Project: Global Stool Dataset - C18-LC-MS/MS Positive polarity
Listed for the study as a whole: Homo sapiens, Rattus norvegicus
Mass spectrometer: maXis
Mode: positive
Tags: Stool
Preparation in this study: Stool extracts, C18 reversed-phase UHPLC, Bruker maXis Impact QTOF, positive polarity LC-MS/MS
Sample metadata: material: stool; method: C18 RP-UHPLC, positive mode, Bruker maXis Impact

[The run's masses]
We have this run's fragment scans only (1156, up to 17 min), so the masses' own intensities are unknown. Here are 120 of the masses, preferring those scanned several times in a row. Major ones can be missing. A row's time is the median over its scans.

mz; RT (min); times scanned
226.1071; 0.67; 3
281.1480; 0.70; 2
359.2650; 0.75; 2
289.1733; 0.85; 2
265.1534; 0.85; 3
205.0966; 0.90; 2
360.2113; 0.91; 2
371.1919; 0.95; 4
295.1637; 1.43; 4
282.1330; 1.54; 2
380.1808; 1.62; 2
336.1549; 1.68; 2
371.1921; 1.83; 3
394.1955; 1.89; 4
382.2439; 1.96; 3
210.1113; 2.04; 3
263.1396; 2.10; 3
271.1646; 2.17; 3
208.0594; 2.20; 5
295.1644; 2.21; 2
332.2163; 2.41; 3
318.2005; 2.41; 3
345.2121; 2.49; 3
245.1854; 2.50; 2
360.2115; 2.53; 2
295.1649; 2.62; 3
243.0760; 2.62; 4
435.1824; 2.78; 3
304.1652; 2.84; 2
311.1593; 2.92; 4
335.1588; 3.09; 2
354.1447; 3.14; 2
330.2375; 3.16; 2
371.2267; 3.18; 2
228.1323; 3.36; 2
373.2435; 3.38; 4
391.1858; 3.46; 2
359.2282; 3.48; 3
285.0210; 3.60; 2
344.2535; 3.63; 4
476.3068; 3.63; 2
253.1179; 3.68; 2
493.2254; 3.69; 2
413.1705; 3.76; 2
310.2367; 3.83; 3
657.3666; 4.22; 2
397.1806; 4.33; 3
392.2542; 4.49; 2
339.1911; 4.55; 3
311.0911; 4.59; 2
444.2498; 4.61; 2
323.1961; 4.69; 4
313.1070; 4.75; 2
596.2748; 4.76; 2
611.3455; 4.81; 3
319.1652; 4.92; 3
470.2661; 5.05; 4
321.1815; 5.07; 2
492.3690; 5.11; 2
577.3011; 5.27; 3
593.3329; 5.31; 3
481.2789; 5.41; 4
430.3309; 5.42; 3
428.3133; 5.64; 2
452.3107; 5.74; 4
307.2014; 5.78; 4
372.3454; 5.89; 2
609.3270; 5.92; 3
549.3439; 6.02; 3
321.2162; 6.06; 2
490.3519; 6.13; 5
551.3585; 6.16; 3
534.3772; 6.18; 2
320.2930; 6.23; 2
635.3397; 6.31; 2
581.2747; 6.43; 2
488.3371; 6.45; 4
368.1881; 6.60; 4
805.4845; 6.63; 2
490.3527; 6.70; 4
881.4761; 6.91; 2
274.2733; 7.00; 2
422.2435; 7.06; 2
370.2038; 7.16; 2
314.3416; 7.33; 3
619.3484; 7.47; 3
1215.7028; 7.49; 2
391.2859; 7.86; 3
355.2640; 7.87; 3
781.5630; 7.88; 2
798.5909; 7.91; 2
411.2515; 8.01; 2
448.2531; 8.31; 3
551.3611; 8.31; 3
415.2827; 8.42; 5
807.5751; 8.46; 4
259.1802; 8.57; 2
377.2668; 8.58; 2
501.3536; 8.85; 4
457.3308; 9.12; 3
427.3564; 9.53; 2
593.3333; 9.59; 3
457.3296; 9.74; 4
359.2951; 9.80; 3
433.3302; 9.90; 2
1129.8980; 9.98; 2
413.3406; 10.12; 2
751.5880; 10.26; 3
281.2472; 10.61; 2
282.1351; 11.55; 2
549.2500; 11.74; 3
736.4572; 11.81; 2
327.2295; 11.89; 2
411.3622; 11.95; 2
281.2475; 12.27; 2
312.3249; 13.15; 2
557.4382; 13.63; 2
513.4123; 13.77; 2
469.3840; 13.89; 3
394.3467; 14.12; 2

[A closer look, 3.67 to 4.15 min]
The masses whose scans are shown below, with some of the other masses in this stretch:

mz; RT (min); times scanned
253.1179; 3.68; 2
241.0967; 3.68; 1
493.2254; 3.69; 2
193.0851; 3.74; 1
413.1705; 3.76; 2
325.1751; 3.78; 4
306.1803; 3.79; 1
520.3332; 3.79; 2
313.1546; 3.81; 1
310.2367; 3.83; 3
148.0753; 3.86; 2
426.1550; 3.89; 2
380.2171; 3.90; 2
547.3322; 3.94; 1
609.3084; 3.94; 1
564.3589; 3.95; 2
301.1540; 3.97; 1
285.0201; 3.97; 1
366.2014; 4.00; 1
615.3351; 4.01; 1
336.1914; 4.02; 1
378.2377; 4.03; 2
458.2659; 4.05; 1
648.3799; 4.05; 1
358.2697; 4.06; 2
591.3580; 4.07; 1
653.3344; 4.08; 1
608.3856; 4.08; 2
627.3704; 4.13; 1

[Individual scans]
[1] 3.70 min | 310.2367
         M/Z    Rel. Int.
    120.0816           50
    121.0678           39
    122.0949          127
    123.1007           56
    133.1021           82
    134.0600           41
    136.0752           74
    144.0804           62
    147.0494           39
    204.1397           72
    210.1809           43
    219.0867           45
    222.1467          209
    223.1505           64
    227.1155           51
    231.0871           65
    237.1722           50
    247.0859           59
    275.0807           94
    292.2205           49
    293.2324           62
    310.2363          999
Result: Ion formula probably C18H32NO3+.

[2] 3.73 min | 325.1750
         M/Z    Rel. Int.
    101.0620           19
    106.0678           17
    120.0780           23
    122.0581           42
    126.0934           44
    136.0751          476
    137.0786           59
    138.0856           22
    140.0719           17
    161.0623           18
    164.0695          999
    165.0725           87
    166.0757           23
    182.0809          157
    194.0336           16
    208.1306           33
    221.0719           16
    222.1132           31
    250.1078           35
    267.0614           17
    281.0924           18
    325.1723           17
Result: Ion formula probably C16H25N2O5+. The call may need more than this one scan.
Peak formulas, by exact mass: 325.1723: C16H25N2O5+ precursor; 182.0809: C9H12NO3+; 164.0695: C9H10NO2+; 136.0751: C8H10NO+

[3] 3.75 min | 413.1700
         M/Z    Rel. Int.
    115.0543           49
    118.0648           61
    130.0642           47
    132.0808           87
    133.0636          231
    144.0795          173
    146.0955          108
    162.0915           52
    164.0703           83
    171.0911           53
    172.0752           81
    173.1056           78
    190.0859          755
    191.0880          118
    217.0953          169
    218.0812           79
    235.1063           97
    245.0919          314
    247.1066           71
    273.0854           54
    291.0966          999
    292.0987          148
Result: C22H25N2O6+; most likely C22H24N2O6 as [M+H]+. No structure assigned. Class: Carboxylic acids and derivatives.
Peak formulas, by exact mass: 291.0966: C14H15N2O5+; 273.0854: C14H13N2O4+; 247.1066: C13H15N2O3+; 245.0919: C13H13N2O3+; 235.1063: C12H15N2O3+; 218.0812: C12H12NO3+; 217.0953: C12H13N2O2+; 190.0859: C11H12NO2+; 173.1056: C11H13N2+; 172.0752: C11H10NO+; 171.0911: C11H11N2+; 164.0703: C9H10NO2+; 162.0915: C10H12NO+; 146.0955: C10H12N+; 144.0795: C10H10N+; 133.0636: C9H9O+; 132.0808: C9H10N+; 130.0642: C9H8N+; 118.0648: C8H8N+; 115.0543: C9H7+
Possible structures for C22H24N2O6 [M+H]+ (probability): O=C(O)CN1C(=O)C(NC(CC(O)c2ccccc2)C(=O)O)CCc2ccccc21 (in silico), p=21%; other, p=79%

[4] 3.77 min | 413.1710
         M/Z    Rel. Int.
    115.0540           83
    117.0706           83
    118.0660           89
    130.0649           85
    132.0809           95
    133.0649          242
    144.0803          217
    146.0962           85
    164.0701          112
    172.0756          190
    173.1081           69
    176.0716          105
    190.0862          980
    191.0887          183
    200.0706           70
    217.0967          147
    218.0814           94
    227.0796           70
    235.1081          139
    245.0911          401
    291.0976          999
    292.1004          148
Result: C22H25N2O6+; most likely C22H24N2O6 as [M+H]+. No structure assigned. Class: Carboxylic acids and derivatives.
Peak formulas, by exact mass: 291.0976: C14H15N2O5+; 245.0911: C13H13N2O3+; 235.1081: C12H15N2O3+; 227.0796: C13H11N2O2+; 218.0814: C12H12NO3+; 217.0967: C12H13N2O2+; 200.0706: C12H10NO2+; 190.0862: C11H12NO2+; 173.1081: C11H13N2+; 172.0756: C11H10NO+; 164.0701: C9H10NO2+; 146.0962: C10H12N+; 144.0803: C10H10N+; 133.0649: C9H9O+; 132.0809: C9H10N+; 130.0649: C9H8N+; 118.0660: C8H8N+; 117.0706: C9H9+; 115.0540: C9H7+
Possible structures for C22H24N2O6 [M+H]+ (probability): O=C(O)CN1C(=O)C(NC(CC(O)c2ccccc2)C(=O)O)CCc2ccccc21 (in silico), p=21%; other, p=79%

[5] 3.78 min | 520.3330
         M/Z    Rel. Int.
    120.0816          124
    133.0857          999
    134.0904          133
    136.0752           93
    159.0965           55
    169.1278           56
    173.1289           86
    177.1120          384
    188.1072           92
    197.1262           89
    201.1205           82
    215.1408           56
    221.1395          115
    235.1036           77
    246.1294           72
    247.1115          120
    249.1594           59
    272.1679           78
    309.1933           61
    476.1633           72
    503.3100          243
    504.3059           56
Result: [M+NH4]+ of C22H46O12, probably undecaethylene glycol, OCCOCCOCCOCCOCCOCCOCCOCCOCCOCCOCCO. Class: Organooxygen compounds.
Peak formulas, by exact mass: 247.1115: C18H15O+; 221.1395: C10H21O5+; 215.1408: C15H19O+; 188.1072: C12H14NO+; 177.1120: C8H17O4+; 133.0857: C6H13O3+
Possible structures for C22H46O12 [M+NH4]+ (probability): undecaethylene glycol, OCCOCCOCCOCCOCCOCCOCCOCCOCCOCCOCCO, p=83%; other, p=17%

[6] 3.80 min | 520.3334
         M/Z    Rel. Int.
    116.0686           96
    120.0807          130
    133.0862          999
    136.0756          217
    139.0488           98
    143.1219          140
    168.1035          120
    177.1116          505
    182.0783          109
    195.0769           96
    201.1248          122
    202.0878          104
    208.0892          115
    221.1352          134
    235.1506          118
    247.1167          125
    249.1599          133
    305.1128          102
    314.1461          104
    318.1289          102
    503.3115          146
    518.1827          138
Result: Ion formula probably C22H50NO12+.
Peak formulas, by exact mass: 247.1167: C11H19O6+; 177.1116: C8H17O4+; 133.0862: C6H13O3+

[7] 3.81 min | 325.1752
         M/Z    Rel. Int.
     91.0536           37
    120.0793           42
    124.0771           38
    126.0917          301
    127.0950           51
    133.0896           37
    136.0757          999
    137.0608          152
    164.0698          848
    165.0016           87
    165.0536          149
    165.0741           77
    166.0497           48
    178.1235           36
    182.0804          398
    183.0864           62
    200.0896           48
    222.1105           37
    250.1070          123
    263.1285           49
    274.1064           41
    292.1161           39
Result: Ion formula probably C16H25N2O5+. The call may need more than this one scan.
Peak formulas, by exact mass: 263.1285: C15H19O4+ (CH6N2O lost); 250.1070: C13H16NO4+ (C3H9NO lost); 200.0896: C9H14NO4+; 182.0804: C9H12NO3+; 166.0497: C8H8NO3+; 165.0536: C9H9O3+; 164.0698: C9H10NO2+; 136.0757: C8H10NO+; 126.0917: C7H12NO+; 120.0793: C8H10N+

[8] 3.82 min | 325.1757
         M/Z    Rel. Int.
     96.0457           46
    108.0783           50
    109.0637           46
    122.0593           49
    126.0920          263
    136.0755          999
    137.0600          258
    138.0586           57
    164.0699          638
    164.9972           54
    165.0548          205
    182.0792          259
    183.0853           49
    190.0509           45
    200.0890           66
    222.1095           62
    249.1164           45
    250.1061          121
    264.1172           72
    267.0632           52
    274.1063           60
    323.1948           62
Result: Ion formula probably C16H25N2O5+.
Peak formulas, by exact mass: 250.1061: C13H16NO4+ (C3H9NO lost); 182.0792: C9H12NO3+; 165.0548: C9H9O3+; 164.0699: C9H10NO2+; 137.0600: C8H9O2+; 136.0755: C8H10NO+; 126.0920: C7H12NO+; 122.0593: C7H8NO+; 109.0637: C7H9O+

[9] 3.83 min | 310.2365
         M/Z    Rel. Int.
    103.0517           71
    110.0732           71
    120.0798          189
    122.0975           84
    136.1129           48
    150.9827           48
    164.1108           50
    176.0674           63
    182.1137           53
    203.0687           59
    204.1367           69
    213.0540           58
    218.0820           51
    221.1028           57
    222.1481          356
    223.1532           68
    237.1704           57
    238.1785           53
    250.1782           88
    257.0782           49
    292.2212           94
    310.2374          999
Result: By mass alone: 136.1129 C9H14N+. Ranked ion formulas (unconfirmed): C18H32NO3+, score 0.35.

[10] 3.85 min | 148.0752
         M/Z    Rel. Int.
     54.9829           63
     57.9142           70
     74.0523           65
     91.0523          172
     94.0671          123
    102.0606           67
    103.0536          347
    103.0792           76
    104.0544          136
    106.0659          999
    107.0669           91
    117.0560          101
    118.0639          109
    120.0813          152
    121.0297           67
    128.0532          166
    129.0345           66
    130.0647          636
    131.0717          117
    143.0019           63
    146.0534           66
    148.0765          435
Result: Mass differences fit H2O to 130.0647, CH2O to 118.0639, CH3NO to 103.0536. Ranked ion formulas (unconfirmed): C9H10NO+, score 0.97. If right, neutral C9H9NO, [M+H]+. Assuming C9H10NO+: assigned product ions: 130.0647 C9H8N+, 120.0813 C8H10N+, 118.0639 C8H8N+, 106.0659 C7H8N+, 103.0536 C8H7+. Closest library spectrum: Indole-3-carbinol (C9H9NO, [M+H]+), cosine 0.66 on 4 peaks; too weak to name it.

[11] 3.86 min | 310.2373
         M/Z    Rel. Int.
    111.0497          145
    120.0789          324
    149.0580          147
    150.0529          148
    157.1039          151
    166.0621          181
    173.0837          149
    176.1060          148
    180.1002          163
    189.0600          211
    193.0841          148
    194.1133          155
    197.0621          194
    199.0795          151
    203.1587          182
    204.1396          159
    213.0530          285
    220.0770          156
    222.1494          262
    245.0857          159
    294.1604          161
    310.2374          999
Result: Ion formula probably C18H32NO3+. Some main peaks are unassigned, so the spectrum may be mixed.

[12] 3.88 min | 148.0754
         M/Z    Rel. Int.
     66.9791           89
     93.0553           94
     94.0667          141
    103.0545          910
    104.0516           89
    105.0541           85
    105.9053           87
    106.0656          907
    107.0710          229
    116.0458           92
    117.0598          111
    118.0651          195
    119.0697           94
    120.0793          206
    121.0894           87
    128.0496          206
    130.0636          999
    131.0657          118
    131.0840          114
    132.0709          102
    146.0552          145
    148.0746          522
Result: Mass differences fit H2O to 130.0636, CO to 120.0793, C2H2O to 106.0656, CH3NO to 103.0545. Ranked ion formulas (unconfirmed): C9H10NO+, score 0.96. If right, neutral C9H9NO, [M+H]+. Assuming C9H10NO+: fragment formulas: 130.0636 C9H8N+, 120.0793 C8H10N+, 118.0651 C8H8N+, 106.0656 C7H8N+, 103.0545 C8H7+. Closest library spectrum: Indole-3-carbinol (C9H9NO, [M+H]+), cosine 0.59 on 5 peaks; too weak to name it.

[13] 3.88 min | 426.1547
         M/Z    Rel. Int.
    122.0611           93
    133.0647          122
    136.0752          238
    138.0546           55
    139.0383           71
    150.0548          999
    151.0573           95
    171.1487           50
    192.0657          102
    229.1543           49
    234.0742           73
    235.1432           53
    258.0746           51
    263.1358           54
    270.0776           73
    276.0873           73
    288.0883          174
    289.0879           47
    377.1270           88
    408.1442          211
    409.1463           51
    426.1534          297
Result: Mass differences fit H2O to 408.1442. Ranked ion formulas (unconfirmed): C15H28N3O9S+, score 0.10.

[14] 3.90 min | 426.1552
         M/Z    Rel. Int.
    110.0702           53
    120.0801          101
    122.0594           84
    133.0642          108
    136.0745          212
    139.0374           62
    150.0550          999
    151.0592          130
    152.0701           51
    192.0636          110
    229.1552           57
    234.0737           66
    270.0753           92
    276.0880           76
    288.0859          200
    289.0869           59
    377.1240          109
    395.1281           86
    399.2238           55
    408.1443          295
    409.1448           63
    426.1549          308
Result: Mass differences fit H2O to 408.1443. Ranked ion formulas (unconfirmed): C23H24NO7+, score 0.83. If right, neutral C23H23NO7, [M+H]+. Assuming C23H24NO7+: fragment formulas: 408.1443 C23H22NO6+, 288.0859 C15H14NO5+, 276.0880 C14H14NO5+, 270.0753 C15H12NO4+, 234.0737 C12H12NO4+, 192.0636 C10H10NO3+, 152.0701 C8H10NO2+, 150.0550 C8H8NO2+, 139.0374 C7H7O3+, 136.0745 C8H10NO+, 133.0642 C9H9O+, 122.0594 C7H8NO+, 120.0801 C8H10N+.

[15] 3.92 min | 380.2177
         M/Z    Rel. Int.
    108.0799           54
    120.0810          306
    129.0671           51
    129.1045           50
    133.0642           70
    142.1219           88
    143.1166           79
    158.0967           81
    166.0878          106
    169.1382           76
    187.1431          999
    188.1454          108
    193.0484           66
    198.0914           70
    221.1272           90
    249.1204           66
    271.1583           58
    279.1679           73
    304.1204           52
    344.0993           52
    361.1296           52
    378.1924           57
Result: Tentatively Thr-Leu-Phe, CC(C)CC(NC(=O)C(N)C(C)O)C(=O)NC(Cc1ccccc1)C(=O)O or a related isomer (C19H29N3O5, [M+H]+). Class: Polypeptides.
Peak formulas, by exact mass: 279.1679: C15H23N2O3+; 221.1272: C12H17N2O2+; 198.0914: C13H12NO+; 193.0484: C10H9O4+; 187.1431: C9H19N2O2+; 158.0967: C11H12N+; 143.1166: C7H15N2O+; 142.1219: C8H16NO+; 133.0642: C9H9O+; 120.0810: C8H10N+; 108.0799: C7H10N+
Possible structures for C19H29N3O5 [M+H]+ (probability): Thr-Leu-Phe, CC(C)CC(NC(=O)C(N)C(C)O)C(=O)NC(Cc1ccccc1)C(=O)O, p=28%; Thr-Ile-Phe, CCC(C)C(NC(=O)C(N)C(C)O)C(=O)NC(Cc1ccccc1)C(=O)O, p=23%; other, p=49%

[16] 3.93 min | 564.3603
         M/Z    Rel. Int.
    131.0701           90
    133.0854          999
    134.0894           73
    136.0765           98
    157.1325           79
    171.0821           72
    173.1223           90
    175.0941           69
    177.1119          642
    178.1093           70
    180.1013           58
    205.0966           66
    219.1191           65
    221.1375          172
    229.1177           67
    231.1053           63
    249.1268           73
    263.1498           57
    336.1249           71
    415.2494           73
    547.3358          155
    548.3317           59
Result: [M+NH4]+ of C24H50O13, probably dodecaethylene glycol, OCCOCCOCCOCCOCCOCCOCCOCCOCCOCCOCCOCCO.
Peak formulas, by exact mass: 415.2494: C18H39O10+; 263.1498: C12H23O6+; 249.1268: C18H17O+; 221.1375: C10H21O5+; 180.1013: C10H14NO2+; 177.1119: C8H17O4+; 133.0854: C6H13O3+; 131.0701: C6H11O3+
Possible structures for C24H50O13 [M+NH4]+ (probability): dodecaethylene glycol, OCCOCCOCCOCCOCCOCCOCCOCCOCCOCCOCCOCCO, p=82%; other, p=18%

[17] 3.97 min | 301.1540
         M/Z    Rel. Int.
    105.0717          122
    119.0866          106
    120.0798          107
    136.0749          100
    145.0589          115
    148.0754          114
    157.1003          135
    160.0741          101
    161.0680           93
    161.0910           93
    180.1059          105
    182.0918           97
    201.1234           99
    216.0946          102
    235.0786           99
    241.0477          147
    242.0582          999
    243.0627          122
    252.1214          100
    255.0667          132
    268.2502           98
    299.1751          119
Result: Ion formula probably C17H21N2O3+. This scan alone may not settle the call. Some main peaks are unassigned, so the spectrum may be mixed.

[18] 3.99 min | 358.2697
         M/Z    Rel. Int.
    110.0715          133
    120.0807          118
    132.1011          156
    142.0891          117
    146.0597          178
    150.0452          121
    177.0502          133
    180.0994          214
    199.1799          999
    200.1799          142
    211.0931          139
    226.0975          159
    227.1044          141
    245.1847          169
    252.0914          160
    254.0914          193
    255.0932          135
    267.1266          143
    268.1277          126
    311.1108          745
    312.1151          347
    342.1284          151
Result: By mass alone: 120.0807 C8H10N+.

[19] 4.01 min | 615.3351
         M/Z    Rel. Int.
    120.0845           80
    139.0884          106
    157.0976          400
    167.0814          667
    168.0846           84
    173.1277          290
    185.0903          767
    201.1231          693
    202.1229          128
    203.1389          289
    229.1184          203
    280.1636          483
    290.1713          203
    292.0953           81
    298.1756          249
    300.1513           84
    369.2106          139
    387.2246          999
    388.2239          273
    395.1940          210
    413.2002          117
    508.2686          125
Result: C27H47N6O10+; most likely C27H46N6O10 as [M+H]+. No structure assigned. Class: Polypeptides.
Peak formulas, by exact mass: 395.1940: C18H27N4O6+; 300.1513: C8H22N5O7+; 298.1756: C14H24N3O4+; 292.0953: C18H14NO3+; 290.1713: C12H24N3O5+; 280.1636: C14H22N3O3+; 203.1389: C9H19N2O3+; 202.1229: C13H16NO+; 201.1231: C9H17N2O3+; 173.1277: C8H17N2O2+; 167.0814: C8H11N2O2+; 157.0976: C7H13N2O2+

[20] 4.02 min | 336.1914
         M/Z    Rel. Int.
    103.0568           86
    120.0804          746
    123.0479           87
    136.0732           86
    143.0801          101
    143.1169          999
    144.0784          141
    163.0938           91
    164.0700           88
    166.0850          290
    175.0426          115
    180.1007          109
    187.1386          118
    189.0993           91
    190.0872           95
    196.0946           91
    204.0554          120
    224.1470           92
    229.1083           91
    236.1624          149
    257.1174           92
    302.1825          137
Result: Tentatively Gly-Leu-Phe, CC(C)CC(NC(=O)CN)C(=O)NC(Cc1ccccc1)C(=O)O or a related isomer (C17H25N3O4, [M+H]+).
Peak formulas, by exact mass: 257.1174: C16H17O3+; 236.1624: C14H22NO2+; 190.0872: C11H12NO2+; 180.1007: C10H14NO2+; 166.0850: C9H12NO2+; 164.0700: C9H10NO2+; 143.1169: C7H15N2O+; 143.0801: C6H11N2O2+; 120.0804: C8H10N+
Possible structures for C17H25N3O4 [M+H]+ (probability): Gly-Leu-Phe, CC(C)CC(NC(=O)CN)C(=O)NC(Cc1ccccc1)C(=O)O, p=21%; Val-Ala-Phe, CC(NC(=O)C(N)C(C)C)C(=O)NC(Cc1ccccc1)C(=O)O, p=14%; Ala-Val-Phe, CC(N)C(=O)NC(C(=O)NC(Cc1ccccc1)C(=O)O)C(C)C, p=6%; Leu-Gly-Phe, CC(C)CC(N)C(=O)NCC(=O)NC(Cc1ccccc1)C(=O)O, p=5%; Gly-Ile-Phe, CCC(C)C(NC(=O)CN)C(=O)NC(Cc1ccccc1)C(=O)O, p=4%; other, p=50%

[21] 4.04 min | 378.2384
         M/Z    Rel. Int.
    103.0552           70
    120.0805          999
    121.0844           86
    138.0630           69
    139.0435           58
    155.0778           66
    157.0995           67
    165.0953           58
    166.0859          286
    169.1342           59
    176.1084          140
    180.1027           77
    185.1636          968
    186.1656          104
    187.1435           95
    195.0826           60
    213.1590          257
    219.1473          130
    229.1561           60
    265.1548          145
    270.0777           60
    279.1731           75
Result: Tentatively Val-Leu-Phe, CC(C)CC(NC(=O)C(N)C(C)C)C(=O)NC(Cc1ccccc1)C(=O)O or a related isomer (C20H31N3O4, [M+H]+).
Peak formulas, by exact mass: 265.1548: C14H21N2O3+; 219.1473: C13H19N2O+; 213.1590: C11H21N2O2+; 187.1435: C9H19N2O2+; 185.1636: C10H21N2O+; 180.1027: C10H14NO2+; 169.1342: C9H17N2O+; 166.0859: C9H12NO2+; 157.0995: C12H13+; 120.0805: C8H10N+; 103.0552: C8H7+
Possible structures for C20H31N3O4 [M+H]+ (probability): Val-Leu-Phe, CC(C)CC(NC(=O)C(N)C(C)C)C(=O)NC(Cc1ccccc1)C(=O)O, p=8%; Val-Ile-Phe, CCC(C)C(NC(=O)C(N)C(C)C)C(=O)NC(Cc1ccccc1)C(=O)O, p=6%; Ile-Val-Phe, CCC(C)C(N)C(=O)NC(C(=O)NC(Cc1ccccc1)C(=O)O)C(C)C, p=3%; other, p=83%

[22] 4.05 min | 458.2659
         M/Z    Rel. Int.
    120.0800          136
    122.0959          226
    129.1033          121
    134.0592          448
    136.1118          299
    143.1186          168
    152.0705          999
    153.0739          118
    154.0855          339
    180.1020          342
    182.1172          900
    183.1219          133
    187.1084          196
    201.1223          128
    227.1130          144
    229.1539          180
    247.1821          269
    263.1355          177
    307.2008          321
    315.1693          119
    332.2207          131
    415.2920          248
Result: Ion formula probably C25H36N3O5+.
Peak formulas, by exact mass: 332.2207: C20H30NO3+; 315.1693: C18H23N2O3+; 307.2008: C17H27N2O3+; 229.1539: C11H21N2O3+; 201.1223: C9H17N2O3+; 187.1084: C8H15N2O3+; 182.1172: C10H16NO2+; 180.1020: C10H14NO2+; 154.0855: C8H12NO2+; 152.0705: C8H10NO2+; 143.1186: C7H15N2O+; 136.1118: C9H14N+; 134.0592: C8H8NO+; 122.0959: C8H12N+; 120.0800: C8H10N+

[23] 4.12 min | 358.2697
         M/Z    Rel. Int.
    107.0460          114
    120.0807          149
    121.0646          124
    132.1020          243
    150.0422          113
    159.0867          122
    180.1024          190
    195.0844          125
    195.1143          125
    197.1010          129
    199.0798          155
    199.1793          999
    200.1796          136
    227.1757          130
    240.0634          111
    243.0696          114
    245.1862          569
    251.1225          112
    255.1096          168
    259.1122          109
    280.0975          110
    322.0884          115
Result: Ion formula probably C18H36N3O4+.
Peak formulas, by exact mass: 245.1862: C12H25N2O3+; 227.1757: C12H23N2O2+; 199.1793: C11H23N2O+; 180.1024: C10H14NO2+; 132.1020: C6H14NO2+; 121.0646: C8H9O+; 120.0807: C8H10N+; 107.0460: C2H7N2O3+
Possible structures for C18H35N3O4 [M+H]+ (probability): Leu-leu-leu, CC(C)CC(N)C(=O)NC(CC(C)C)C(=O)NC(CC(C)C)C(=O)O, p=21%; Ile-Ile-Ile, CCC(C)C(N)C(=O)NC(C(=O)NC(C(=O)O)C(C)CC)C(C)CC, p=8%; Leu-Ile-Ile, CCC(C)C(NC(=O)C(NC(=O)C(N)CC(C)C)C(C)CC)C(=O)O, p=4%; Leu-Leu-Ile, CCC(C)C(NC(=O)C(CC(C)C)NC(=O)C(N)CC(C)C)C(=O)O, p=4%; Ile-Leu-Leu, CCC(C)C(N)C(=O)NC(CC(C)C)C(=O)NC(CC(C)C)C(=O)O, p=4%; other, p=59%

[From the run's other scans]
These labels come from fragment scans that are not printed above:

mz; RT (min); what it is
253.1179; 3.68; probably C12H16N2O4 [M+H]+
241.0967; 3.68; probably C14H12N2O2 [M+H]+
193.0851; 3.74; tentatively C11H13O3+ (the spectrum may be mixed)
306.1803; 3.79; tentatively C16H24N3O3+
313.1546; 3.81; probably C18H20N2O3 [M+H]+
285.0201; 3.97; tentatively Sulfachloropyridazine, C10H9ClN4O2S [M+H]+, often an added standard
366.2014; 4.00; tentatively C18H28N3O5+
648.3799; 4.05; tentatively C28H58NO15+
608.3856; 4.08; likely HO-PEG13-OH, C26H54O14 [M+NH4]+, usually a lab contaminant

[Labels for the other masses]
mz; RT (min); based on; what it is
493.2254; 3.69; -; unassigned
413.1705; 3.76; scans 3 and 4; probably C22H24N2O6 [M+H]+
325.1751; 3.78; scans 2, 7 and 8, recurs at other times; tentatively C16H25N2O5+ (perhaps background, or a peak's tail)
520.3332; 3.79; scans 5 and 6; likely undecaethylene glycol, C22H46O12 [M+NH4]+, usually a lab contaminant
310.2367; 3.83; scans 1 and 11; tentatively C18H32NO3+
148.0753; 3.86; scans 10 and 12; unassigned
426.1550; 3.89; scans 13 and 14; unassigned
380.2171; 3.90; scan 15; tentatively Thr-Leu-Phe or an isomer, C19H29N3O5 [M+H]+
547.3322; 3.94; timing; probably [M+H]+ of the molecule that gives 564.3589 (likely dodecaethylene glycol), usually a lab contaminant
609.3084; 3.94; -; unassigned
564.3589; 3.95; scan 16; likely dodecaethylene glycol, C24H50O13 [M+NH4]+, usually a lab contaminant
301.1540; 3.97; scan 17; tentatively C17H21N2O3+ (the spectrum may be mixed)
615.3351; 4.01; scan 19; probably C27H46N6O10 [M+H]+
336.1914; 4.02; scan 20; tentatively Gly-Leu-Phe or an isomer, C17H25N3O4 [M+H]+
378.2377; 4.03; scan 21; tentatively Val-Leu-Phe or an isomer, C20H31N3O4 [M+H]+
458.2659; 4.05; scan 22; tentatively C25H36N3O5+
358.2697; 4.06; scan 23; tentatively C18H36N3O4+
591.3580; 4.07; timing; probably [M+H]+ of the molecule that gives 608.3856 (likely HO-PEG13-OH), usually a lab contaminant
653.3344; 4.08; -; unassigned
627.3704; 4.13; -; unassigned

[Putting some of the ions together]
- At 3.95 min, 2 masses probably come from one molecule, likely dodecaethylene glycol (C24H50O13), usually a lab contaminant: 564.3589 [M+NH4]+ and 547.3322 [M+H]+.
- At 4.08 min, 2 masses probably come from one molecule, likely HO-PEG13-OH (C26H54O14), usually a lab contaminant: 608.3856 [M+NH4]+ and 591.3580 [M+H]+.